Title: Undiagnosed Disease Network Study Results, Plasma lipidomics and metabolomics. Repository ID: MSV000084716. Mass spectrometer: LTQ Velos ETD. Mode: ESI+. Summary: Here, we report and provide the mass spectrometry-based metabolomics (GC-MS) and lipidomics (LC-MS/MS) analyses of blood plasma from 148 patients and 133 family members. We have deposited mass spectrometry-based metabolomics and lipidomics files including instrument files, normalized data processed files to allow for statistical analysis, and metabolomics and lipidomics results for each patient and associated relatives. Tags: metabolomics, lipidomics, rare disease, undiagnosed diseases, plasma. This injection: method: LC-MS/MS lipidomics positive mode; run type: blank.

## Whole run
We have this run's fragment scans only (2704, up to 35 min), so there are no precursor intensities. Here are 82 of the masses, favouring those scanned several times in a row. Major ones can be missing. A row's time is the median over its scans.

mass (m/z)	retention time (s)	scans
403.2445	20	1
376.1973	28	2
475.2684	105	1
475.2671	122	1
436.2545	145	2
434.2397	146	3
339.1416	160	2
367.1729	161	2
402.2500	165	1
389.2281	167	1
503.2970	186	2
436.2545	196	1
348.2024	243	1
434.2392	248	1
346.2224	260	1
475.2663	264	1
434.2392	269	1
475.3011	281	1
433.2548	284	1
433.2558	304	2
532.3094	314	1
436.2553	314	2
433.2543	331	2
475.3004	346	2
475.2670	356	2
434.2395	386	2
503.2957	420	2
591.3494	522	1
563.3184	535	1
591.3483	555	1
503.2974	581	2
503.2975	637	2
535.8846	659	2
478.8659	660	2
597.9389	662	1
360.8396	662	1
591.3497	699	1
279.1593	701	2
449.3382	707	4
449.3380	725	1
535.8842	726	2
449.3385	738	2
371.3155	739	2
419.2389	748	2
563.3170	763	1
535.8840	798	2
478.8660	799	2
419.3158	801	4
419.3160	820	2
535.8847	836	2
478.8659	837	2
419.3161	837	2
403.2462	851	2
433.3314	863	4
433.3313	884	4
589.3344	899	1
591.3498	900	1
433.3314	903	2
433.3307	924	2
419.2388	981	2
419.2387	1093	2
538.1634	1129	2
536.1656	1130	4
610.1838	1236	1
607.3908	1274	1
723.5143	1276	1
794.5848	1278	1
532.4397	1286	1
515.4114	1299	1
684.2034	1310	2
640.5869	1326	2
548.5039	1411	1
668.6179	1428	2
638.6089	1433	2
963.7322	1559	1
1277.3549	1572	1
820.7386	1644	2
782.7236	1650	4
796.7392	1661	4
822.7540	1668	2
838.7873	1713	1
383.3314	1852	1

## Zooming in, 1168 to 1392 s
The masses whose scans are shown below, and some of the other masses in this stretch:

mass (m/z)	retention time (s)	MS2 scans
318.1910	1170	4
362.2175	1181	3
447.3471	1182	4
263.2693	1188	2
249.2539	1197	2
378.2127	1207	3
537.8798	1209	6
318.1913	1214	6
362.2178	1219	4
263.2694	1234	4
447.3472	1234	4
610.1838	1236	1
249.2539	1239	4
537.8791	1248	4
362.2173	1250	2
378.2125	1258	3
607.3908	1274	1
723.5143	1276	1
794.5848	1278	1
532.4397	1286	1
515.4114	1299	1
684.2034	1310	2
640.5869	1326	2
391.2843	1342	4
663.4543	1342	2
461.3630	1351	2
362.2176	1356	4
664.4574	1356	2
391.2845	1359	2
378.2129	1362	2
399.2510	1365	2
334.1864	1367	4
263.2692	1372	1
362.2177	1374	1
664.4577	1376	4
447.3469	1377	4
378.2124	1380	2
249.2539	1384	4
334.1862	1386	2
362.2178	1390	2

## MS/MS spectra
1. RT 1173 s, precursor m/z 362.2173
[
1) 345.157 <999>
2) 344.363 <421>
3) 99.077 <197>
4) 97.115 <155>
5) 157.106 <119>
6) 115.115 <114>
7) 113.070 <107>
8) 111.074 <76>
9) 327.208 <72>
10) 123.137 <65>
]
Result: Composition C17H32NO7+; not identified further. A better scan would help confirm this.

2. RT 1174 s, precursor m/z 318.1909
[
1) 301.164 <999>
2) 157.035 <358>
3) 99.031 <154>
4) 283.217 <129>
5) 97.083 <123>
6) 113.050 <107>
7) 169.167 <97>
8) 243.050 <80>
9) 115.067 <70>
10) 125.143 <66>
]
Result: Likely formula C15H24O6 ([M+NH4]+, ion C15H28NO6+). A better scan would help confirm this. Estimated probability 0.84.
Peaks:
301.164 C15H25O6+
Candidates for C15H24O6 [M+NH4]+, with the chance of each:
CC=COC1C(C2COC(C)(C)O2)OC2OC(C)(C)OC21: 0.10
other: 0.90

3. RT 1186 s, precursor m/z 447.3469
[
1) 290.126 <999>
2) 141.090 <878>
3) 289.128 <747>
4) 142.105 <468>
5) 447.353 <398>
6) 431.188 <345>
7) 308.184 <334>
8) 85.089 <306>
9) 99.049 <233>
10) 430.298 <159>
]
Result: Best ion formula, uncertain: C28H47O4+. Some main peaks are unassigned, so the spectrum may be mixed.

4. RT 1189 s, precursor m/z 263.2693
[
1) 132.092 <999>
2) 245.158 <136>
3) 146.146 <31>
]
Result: Best ion formula, uncertain: C14H35N2O2+. A better scan would help confirm this. Some main peaks are unassigned, so the spectrum may be mixed.

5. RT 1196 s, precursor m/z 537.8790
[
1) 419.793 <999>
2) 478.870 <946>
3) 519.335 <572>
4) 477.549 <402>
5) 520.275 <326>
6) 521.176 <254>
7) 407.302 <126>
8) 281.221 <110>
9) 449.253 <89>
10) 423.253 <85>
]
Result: Likely inorganic or metal-containing ion. A better scan would help confirm this. Estimated probability 0.78.

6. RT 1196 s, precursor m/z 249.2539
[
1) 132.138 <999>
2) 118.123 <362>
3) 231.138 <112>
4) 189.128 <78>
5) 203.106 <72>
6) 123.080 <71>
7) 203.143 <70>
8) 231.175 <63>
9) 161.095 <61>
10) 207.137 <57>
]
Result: By mass alone: 132.138 C7H18NO+, 118.123 C6H16NO+.

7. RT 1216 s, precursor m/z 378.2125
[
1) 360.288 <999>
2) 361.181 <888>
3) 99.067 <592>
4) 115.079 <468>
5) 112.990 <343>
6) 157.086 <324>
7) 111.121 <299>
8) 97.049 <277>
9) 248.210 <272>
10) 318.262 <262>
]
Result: Best ion formula, uncertain: C17H32NO8+. A better scan would help confirm this.

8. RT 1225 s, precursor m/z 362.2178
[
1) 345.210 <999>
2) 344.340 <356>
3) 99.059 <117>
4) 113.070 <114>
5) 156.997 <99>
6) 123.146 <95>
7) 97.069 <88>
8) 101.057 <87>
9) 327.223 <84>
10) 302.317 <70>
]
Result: Composition C17H32NO7+; not identified further. A better scan would help confirm this.

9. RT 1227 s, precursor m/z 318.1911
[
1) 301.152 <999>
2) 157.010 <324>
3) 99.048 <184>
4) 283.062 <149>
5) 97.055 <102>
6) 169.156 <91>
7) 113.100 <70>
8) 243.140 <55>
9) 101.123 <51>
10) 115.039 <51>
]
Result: Composition C15H28NO6+; not identified further. A better scan would help confirm this.

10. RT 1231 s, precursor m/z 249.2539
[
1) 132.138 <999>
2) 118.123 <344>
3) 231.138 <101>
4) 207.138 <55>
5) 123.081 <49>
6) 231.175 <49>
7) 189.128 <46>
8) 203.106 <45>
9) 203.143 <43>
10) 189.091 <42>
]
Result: By mass alone: 132.138 C7H18NO+, 118.123 C6H16NO+.

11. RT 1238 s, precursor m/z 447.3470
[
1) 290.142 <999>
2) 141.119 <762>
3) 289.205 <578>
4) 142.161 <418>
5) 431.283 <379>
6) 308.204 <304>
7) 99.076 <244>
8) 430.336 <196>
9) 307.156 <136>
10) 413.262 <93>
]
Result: Best ion formula, uncertain: C28H47O4+. A better scan would help confirm this. Some main peaks are unassigned, so the spectrum may be mixed.

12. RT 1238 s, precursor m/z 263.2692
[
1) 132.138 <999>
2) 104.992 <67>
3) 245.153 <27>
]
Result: Best ion formula, uncertain: C14H35N2O2+. Estimated probability 0.74.
Peaks:
132.138 C7H18NO+

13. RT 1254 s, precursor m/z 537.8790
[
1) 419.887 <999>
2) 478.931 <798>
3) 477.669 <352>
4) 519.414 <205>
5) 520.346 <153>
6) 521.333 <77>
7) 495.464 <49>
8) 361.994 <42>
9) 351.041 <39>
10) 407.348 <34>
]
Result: Likely inorganic or metal-containing ion. Estimated probability 0.80.

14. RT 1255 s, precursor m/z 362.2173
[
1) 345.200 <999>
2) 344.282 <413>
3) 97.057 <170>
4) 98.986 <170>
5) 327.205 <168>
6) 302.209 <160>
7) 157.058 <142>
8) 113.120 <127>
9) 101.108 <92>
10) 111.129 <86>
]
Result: Composition C17H32NO7+; not identified further. A better scan would help confirm this.

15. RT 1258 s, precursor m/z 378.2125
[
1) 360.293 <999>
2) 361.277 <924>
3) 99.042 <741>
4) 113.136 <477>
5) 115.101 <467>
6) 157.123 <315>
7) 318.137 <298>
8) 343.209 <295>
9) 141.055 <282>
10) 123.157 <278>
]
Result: Best ion formula, uncertain: C17H32NO8+. A better scan would help confirm this.

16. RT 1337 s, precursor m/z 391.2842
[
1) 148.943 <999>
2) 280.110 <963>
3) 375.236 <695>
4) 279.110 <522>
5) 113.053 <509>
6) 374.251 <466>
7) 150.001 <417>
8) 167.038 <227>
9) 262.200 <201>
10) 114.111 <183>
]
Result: Best ion formula, uncertain: C24H39O4+. A better scan would help confirm this. Some main peaks are unassigned, so the spectrum may be mixed.

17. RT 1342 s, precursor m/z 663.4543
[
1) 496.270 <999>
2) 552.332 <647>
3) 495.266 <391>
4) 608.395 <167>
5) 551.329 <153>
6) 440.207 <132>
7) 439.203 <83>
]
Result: Likely Tris(2,4-di-tert-butylphenyl)phosphate, CC(C)(C)c1ccc(OP(=O)(Oc2ccc(C(C)(C)C)cc2C(C)(C)C)Oc2ccc(C(C)(C)C)cc2C(C)(C)C)c(C(C)(C)C)c1 (C42H63O4P, [M+H]+).

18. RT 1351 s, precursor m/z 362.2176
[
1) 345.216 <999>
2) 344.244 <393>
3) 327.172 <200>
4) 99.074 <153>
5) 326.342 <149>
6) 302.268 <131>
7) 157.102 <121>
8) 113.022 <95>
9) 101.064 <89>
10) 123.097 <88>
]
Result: Composition C17H32NO7+; not identified further. A better scan would help confirm this. Estimated probability 0.95.
Peaks:
157.102 C12H13+

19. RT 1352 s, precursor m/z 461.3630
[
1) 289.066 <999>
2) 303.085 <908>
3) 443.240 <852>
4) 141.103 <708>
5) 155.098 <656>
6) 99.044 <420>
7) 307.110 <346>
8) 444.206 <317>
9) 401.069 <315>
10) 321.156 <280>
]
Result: Composition C29H49O4+; not identified further. A better scan would help confirm this. Some main peaks are unassigned, so the spectrum may be mixed.

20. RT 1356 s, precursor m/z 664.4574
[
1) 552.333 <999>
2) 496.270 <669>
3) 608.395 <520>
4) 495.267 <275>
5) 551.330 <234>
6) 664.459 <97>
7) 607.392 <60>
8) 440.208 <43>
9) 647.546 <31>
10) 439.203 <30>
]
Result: Best ion formula, uncertain: C42H64O4P+. What was isolated is the M+1 isotope of that ion.

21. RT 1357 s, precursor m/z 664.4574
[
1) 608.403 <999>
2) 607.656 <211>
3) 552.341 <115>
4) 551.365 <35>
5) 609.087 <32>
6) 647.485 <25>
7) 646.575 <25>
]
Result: Best ion formula, uncertain: C42H64O4P+. What was isolated is the M+1 isotope of that ion.

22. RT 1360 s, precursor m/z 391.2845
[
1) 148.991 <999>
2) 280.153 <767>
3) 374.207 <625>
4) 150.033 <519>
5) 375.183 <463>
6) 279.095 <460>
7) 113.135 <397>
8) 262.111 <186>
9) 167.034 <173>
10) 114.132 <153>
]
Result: Likely formula C24H38O4 ([M+H]+, ion C24H39O4+). Some main peaks are unassigned, so the spectrum may be mixed.

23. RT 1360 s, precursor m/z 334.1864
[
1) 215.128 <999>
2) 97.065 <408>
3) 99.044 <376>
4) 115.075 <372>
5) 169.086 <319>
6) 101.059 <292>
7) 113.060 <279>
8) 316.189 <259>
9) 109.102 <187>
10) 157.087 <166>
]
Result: Ranked ion formulas (unconfirmed): C15H28NO7+, score 0.72. Under C15H28NO7+: assigned product ions: 215.128 C11H19O4+, 169.086 C9H13O3+, 157.087 C8H13O3+, 115.075 C6H11O2+, 113.060 C6H9O2+, 109.102 C8H13+, 101.059 C5H9O2+, 99.044 C5H7O2+, 97.065 C6H9O+.

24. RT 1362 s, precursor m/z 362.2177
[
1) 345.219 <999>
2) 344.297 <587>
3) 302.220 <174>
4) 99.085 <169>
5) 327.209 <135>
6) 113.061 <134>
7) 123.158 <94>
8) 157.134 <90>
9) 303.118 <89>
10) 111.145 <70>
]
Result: Composition C17H32NO7+; not identified further. A better scan would help confirm this.

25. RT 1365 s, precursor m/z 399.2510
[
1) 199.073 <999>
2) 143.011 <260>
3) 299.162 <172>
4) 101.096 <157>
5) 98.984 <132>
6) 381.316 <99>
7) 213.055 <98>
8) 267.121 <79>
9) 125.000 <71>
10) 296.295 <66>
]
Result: Likely Tri(butoxyethyl)phosphate, CCCCOCCOP(=O)(OCCOCCCC)OCCOCCCC (C18H39O7P, [M+H]+). Estimated probability 0.89.
Peaks:
98.984 H4O4P+
101.096 C6H13O+ (piece *CCOCCCC)
125.000 C2H6O4P+
143.011 C2H8O5P+
199.073 C6H16O5P+
299.162 C12H28O6P+ (piece *OP(=O)(OCCOCCCC)OCCOCCCC)
Candidates for C18H39O7P [M+H]+, with the chance of each:
Tri(butoxyethyl)phosphate, CCCCOCCOP(=O)(OCCOCCCC)OCCOCCCC: 0.89
other: 0.11

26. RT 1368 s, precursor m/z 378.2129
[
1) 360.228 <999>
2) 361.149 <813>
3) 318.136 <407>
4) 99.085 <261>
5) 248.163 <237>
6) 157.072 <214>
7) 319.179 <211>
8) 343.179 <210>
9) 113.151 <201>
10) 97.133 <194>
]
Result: Best ion formula, uncertain: C17H32NO8+. A better scan would help confirm this.

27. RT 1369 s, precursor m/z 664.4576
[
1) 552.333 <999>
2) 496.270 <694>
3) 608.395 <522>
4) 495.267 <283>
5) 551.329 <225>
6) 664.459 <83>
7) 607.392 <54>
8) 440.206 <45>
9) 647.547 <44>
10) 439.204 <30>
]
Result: Neutral losses: C4H8 to 608.395. Ranked ion formulas (unconfirmed): C41H62NO6+, score 0.35.

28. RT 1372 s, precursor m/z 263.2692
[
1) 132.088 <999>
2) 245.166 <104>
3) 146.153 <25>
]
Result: Best ion formula, uncertain: C14H35N2O2+. A better scan would help confirm this.

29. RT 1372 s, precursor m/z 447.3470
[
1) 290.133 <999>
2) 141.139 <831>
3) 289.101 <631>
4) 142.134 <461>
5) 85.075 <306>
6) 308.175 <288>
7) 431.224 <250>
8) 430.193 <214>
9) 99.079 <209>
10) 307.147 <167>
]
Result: Best ion formula, uncertain: C28H47O4+. A better scan would help confirm this. Some main peaks are unassigned, so the spectrum may be mixed.

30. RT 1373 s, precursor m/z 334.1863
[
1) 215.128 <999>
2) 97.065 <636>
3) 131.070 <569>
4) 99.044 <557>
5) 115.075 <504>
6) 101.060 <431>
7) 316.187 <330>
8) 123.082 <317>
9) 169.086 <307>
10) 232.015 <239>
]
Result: Best ion formula, uncertain: C15H28NO7+. This spectrum alone may not be enough to confirm it. Estimated probability 0.52.
Peaks:
97.065 C6H9O+
99.044 C5H7O2+
101.060 C5H9O2+
115.075 C6H11O2+
131.070 C6H11O3+
169.086 C9H13O3+
215.128 C11H19O4+

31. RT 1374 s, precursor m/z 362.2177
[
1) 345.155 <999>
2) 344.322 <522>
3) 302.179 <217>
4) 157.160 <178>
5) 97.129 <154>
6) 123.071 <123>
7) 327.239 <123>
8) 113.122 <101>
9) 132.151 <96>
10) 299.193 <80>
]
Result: Composition C17H32NO7+; not identified further. A better scan would help confirm this.

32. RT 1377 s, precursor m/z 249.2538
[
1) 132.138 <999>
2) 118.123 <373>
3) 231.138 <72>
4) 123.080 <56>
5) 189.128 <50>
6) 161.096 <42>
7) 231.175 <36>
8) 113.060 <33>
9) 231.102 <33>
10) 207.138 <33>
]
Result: By mass alone: 132.138 C7H18NO+, 118.123 C6H16NO+.

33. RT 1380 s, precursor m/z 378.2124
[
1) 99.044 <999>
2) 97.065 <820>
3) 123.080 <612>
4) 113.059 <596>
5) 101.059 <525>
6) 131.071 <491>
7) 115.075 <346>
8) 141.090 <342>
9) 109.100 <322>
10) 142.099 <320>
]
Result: Best ion formula, uncertain: C17H32NO8+. Estimated probability 0.73.
Peaks:
97.065 C6H9O+
99.044 C5H7O2+
101.059 C5H9O2+
109.100 C8H13+
113.059 C6H9O2+
115.075 C6H11O2+
123.080 C8H11O+
131.071 C6H11O3+
141.090 C8H13O2+

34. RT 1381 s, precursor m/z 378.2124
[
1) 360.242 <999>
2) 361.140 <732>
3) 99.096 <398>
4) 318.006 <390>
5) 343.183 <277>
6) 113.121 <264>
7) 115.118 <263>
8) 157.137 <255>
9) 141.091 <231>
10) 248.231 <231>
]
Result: Best ion formula, uncertain: C17H32NO8+. A better scan would help confirm this.

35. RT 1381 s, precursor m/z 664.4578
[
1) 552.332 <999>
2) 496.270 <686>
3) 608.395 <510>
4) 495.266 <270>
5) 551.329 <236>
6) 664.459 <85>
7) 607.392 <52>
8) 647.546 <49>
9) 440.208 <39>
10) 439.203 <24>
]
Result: Best ion formula, uncertain: C42H64O4P+. What was isolated is the M+1 isotope of that ion.

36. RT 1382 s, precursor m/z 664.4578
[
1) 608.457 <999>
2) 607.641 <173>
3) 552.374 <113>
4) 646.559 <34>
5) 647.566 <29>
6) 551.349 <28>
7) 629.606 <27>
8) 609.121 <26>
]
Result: Best ion formula, uncertain: C42H64O4P+. What was isolated is the M+1 isotope of that ion.

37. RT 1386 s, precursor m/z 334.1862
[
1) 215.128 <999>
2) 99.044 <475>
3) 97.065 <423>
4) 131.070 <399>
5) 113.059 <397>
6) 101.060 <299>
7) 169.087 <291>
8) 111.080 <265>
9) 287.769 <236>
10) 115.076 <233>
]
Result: Best ion formula, uncertain: C15H28NO7+. This spectrum alone may not be enough to confirm it. Estimated probability 0.80.
Peaks:
97.065 C6H9O+
99.044 C5H7O2+
101.060 C5H9O2+
111.080 C7H11O+
113.059 C6H9O2+
115.076 C6H11O2+
131.070 C6H11O3+
215.128 C11H19O4+

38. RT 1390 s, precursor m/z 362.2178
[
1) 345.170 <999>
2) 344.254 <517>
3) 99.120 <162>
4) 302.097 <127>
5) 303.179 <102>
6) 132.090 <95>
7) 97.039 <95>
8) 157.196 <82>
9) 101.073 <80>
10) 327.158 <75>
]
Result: Composition C17H32NO7+; not identified further. A better scan would help confirm this.

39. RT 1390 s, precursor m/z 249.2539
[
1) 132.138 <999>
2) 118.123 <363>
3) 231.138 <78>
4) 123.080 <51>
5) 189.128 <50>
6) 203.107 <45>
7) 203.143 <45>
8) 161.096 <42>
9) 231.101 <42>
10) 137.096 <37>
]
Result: By mass alone: 132.138 C7H18NO+, 118.123 C6H16NO+.

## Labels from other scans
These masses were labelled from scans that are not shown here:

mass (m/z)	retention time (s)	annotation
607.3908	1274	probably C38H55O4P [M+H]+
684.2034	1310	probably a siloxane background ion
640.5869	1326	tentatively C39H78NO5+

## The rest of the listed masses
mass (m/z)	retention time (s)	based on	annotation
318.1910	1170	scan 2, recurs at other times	probably C15H24O6 [M+NH4]+ (perhaps background, or a peak's tail)
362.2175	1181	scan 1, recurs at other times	probably C17H32NO7+ (perhaps background, or a peak's tail)
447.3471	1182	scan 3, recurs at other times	tentatively C28H47O4+ (the spectrum may be mixed) (perhaps background, or a peak's tail)
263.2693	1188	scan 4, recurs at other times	tentatively C14H35N2O2+ (the spectrum may be mixed) (perhaps background, or a peak's tail)
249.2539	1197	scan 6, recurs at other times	unassigned (perhaps background, or a peak's tail)
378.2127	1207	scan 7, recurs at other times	tentatively C17H32NO8+ (perhaps background, or a peak's tail)
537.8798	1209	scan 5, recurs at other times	probably an inorganic or metal-containing ion (perhaps background, or a peak's tail)
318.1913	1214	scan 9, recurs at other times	probably C15H28NO6+ (perhaps background, or a peak's tail)
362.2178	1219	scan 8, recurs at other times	probably C17H32NO7+ (perhaps background, or a peak's tail)
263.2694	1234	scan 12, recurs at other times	tentatively C14H35N2O2+ (perhaps background, or a peak's tail)
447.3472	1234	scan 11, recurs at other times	tentatively C28H47O4+ (the spectrum may be mixed) (perhaps background, or a peak's tail)
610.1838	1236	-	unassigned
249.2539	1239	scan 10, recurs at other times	unassigned (perhaps background, or a peak's tail)
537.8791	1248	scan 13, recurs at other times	probably an inorganic or metal-containing ion (perhaps background, or a peak's tail)
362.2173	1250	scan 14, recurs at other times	probably C17H32NO7+ (perhaps background, or a peak's tail)
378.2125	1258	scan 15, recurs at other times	tentatively C17H32NO8+ (perhaps background, or a peak's tail)
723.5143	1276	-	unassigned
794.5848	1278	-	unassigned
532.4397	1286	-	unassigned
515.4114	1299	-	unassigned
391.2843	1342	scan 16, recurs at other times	tentatively C24H39O4+ (the spectrum may be mixed) (perhaps background, or a peak's tail)
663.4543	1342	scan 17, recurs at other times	likely Tris(2,4-di-tert-butylphenyl)phosphate, C42H63O4P [M+H]+, usually a lab contaminant (perhaps background, or a peak's tail)
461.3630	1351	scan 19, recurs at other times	probably C29H49O4+ (the spectrum may be mixed) (perhaps background, or a peak's tail)
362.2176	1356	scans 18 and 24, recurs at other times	probably C17H32NO7+ (perhaps background, or a peak's tail)
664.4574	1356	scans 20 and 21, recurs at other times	perhaps an isotope peak of C42H64O4P+ (perhaps background, or a peak's tail)
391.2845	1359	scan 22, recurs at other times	probably C24H38O4 [M+H]+ (the spectrum may be mixed) (perhaps background, or a peak's tail)
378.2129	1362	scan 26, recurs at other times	tentatively C17H32NO8+ (perhaps background, or a peak's tail)
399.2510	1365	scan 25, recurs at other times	likely Tri(butoxyethyl)phosphate, C18H39O7P [M+H]+, usually a lab contaminant (perhaps background, or a peak's tail)
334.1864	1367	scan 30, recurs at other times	tentatively C15H28NO7+ (perhaps background, or a peak's tail)
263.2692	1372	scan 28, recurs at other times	tentatively C14H35N2O2+ (perhaps background, or a peak's tail)
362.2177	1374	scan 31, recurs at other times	probably C17H32NO7+ (perhaps background, or a peak's tail)
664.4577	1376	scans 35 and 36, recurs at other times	perhaps an isotope peak of C42H64O4P+ (perhaps background, or a peak's tail)
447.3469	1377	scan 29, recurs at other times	tentatively C28H47O4+ (the spectrum may be mixed) (perhaps background, or a peak's tail)
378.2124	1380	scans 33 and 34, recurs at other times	tentatively C17H32NO8+ (perhaps background, or a peak's tail)
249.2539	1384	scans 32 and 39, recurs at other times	unassigned (perhaps background, or a peak's tail)
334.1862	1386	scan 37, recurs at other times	tentatively C15H28NO7+ (perhaps background, or a peak's tail)
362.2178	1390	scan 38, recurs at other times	probably C17H32NO7+ (perhaps background, or a peak's tail)